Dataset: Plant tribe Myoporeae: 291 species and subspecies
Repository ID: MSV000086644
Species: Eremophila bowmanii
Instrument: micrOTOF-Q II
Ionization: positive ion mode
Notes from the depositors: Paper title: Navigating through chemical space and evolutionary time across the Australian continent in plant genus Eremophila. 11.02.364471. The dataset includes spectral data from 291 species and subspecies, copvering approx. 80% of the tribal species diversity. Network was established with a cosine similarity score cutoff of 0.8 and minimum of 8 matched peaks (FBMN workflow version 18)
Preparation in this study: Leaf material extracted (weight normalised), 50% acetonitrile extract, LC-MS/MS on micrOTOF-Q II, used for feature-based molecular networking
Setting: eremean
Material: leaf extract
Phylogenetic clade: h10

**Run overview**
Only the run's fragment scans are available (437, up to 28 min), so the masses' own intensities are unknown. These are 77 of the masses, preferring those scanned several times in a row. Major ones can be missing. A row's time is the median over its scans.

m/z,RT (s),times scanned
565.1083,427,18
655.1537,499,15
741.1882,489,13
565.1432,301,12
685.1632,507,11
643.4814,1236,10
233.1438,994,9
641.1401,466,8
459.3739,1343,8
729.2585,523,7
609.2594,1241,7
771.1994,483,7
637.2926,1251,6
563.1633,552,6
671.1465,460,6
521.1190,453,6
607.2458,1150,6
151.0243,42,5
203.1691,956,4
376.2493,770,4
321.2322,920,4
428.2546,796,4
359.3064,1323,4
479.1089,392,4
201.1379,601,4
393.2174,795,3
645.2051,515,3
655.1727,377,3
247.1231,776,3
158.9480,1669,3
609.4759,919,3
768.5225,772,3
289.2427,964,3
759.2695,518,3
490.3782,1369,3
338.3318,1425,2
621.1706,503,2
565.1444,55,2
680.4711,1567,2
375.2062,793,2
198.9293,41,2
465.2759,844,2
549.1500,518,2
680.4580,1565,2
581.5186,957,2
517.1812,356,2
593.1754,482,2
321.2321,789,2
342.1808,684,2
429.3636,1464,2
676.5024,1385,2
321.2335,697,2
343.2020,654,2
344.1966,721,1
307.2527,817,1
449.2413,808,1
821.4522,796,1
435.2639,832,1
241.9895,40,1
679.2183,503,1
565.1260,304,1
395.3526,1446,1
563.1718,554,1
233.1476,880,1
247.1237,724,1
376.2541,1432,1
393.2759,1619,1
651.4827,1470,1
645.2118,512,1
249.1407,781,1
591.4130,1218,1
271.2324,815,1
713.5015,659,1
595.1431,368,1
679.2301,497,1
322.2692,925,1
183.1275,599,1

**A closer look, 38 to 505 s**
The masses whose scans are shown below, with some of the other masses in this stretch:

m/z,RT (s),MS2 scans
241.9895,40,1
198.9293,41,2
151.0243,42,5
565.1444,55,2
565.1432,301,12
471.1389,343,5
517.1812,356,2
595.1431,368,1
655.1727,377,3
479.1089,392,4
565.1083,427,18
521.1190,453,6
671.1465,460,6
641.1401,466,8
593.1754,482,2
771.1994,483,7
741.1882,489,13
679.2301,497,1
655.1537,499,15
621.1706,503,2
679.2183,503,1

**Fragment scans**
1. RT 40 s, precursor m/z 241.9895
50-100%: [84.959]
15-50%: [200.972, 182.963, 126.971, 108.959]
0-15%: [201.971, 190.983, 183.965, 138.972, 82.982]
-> Reads as inorganic or metal-containing ion.

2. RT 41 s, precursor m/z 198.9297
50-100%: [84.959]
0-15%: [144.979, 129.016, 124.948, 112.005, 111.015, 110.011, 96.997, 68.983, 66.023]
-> Reads as inorganic or metal-containing ion. This scan alone may not settle the call.

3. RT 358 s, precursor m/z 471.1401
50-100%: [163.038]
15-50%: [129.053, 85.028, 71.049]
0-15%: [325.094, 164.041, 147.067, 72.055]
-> Reads as metal adduct ion.

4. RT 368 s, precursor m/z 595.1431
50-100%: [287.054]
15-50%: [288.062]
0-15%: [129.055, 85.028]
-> Tentatively Tiliroside, O=C(C=Cc1ccc(O)cc1)OCC1OC(Oc2c(-c3ccc(O)cc3)oc3cc(O)cc(O)c3c2=O)C(O)C(O)C1O or a related isomer (C30H26O13, [M+H]+).
Structure candidates for C30H26O13 [M+H]+, most likely first: Tiliroside, O=C(C=Cc1ccc(O)cc1)OCC1OC(Oc2c(-c3ccc(O)cc3)oc3cc(O)cc(O)c3c2=O)C(O)C(O)C1O 38%; other 62%
Peak formulas, by exact mass: 85.028 C4H5O2+; 129.055 C6H9O3+; 287.054 C15H11O6+

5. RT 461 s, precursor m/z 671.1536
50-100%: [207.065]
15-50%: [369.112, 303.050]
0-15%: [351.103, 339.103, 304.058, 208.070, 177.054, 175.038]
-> Ion formula probably C32H31O16+. This scan alone may not settle the call.
Structure candidates for C32H30O16 [M+H]+, most likely first: COc1cc(C=CC(=O)OCC2OC(Oc3c(-c4ccc(O)c(O)c4)oc4cc(O)cc(O)c4c3=O)C(O)C(O)C2O)cc(OC)c1O 18%; COc1cc(C=CC(=O)OCC2OC(Oc3cc(O)c4c(=O)c(O)c(-c5ccc(O)c(O)c5)oc4c3)C(O)C(O)C2O)cc(OC)c1O (in silico) 4%; COc1cc(C=CC(=O)OCC2OC(Oc3cc4oc(-c5ccc(O)c(O)c5)cc(=O)c4c(O)c3O)C(O)C(O)C2O)cc(OC)c1O (in silico) 3%; other 75%
Peak formulas, by exact mass: 175.038 C10H7O3+; 177.054 C10H9O3+; 207.065 C11H11O4+; 303.050 C15H11O7+; 339.103 C23H15O3+; 369.112 C24H17O4+

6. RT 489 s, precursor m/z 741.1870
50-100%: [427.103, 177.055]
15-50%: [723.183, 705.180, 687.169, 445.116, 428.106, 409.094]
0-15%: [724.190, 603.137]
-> Ion formula probably C32H37O20+.
Peak formulas, by exact mass: 177.055 C10H9O3+; 687.169 C29H35O19+ (loss of C3H2O); 723.183 C32H35O19+ (loss of H2O)

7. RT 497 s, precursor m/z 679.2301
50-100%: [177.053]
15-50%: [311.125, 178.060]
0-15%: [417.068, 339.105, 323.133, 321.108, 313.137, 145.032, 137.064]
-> Ion formula probably C36H39O13+. This scan alone may not settle the call.
Peak formulas, by exact mass: 177.053 C10H9O3+; 311.125 C19H19O4+; 323.133 C13H23O9+; 339.105 C16H19O8+; 417.068 C16H17O13+

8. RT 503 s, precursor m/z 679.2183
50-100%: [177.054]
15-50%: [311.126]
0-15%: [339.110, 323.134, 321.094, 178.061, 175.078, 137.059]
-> Ion formula probably C32H39O16+. Likely class: Cinnamic acids and derivatives.
Peak formulas, by exact mass: 137.059 C8H9O2+; 177.054 C10H9O3+; 311.126 C19H19O4+; 323.134 C13H23O9+; 339.110 C16H19O8+

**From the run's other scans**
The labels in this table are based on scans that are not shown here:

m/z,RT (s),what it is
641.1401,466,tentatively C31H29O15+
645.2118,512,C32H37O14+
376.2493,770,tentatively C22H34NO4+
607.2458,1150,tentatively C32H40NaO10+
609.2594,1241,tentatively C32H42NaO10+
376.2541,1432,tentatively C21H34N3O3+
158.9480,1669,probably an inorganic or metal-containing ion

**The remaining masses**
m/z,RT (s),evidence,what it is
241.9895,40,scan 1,probably an inorganic or metal-containing ion
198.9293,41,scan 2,probably an inorganic or metal-containing ion
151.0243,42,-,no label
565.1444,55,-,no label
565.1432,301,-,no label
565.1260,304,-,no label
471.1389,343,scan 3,probably a metal adduct ion
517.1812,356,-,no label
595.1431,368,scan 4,"tentatively Tiliroside or an isomer, C30H26O13 [M+H]+"
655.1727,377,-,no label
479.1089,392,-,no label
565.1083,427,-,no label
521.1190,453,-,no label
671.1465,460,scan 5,tentatively C32H31O16+
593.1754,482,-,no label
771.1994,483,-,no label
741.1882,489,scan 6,tentatively C32H37O20+
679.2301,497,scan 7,tentatively C36H39O13+
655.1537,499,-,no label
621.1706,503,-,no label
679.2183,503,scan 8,tentatively C32H39O16+
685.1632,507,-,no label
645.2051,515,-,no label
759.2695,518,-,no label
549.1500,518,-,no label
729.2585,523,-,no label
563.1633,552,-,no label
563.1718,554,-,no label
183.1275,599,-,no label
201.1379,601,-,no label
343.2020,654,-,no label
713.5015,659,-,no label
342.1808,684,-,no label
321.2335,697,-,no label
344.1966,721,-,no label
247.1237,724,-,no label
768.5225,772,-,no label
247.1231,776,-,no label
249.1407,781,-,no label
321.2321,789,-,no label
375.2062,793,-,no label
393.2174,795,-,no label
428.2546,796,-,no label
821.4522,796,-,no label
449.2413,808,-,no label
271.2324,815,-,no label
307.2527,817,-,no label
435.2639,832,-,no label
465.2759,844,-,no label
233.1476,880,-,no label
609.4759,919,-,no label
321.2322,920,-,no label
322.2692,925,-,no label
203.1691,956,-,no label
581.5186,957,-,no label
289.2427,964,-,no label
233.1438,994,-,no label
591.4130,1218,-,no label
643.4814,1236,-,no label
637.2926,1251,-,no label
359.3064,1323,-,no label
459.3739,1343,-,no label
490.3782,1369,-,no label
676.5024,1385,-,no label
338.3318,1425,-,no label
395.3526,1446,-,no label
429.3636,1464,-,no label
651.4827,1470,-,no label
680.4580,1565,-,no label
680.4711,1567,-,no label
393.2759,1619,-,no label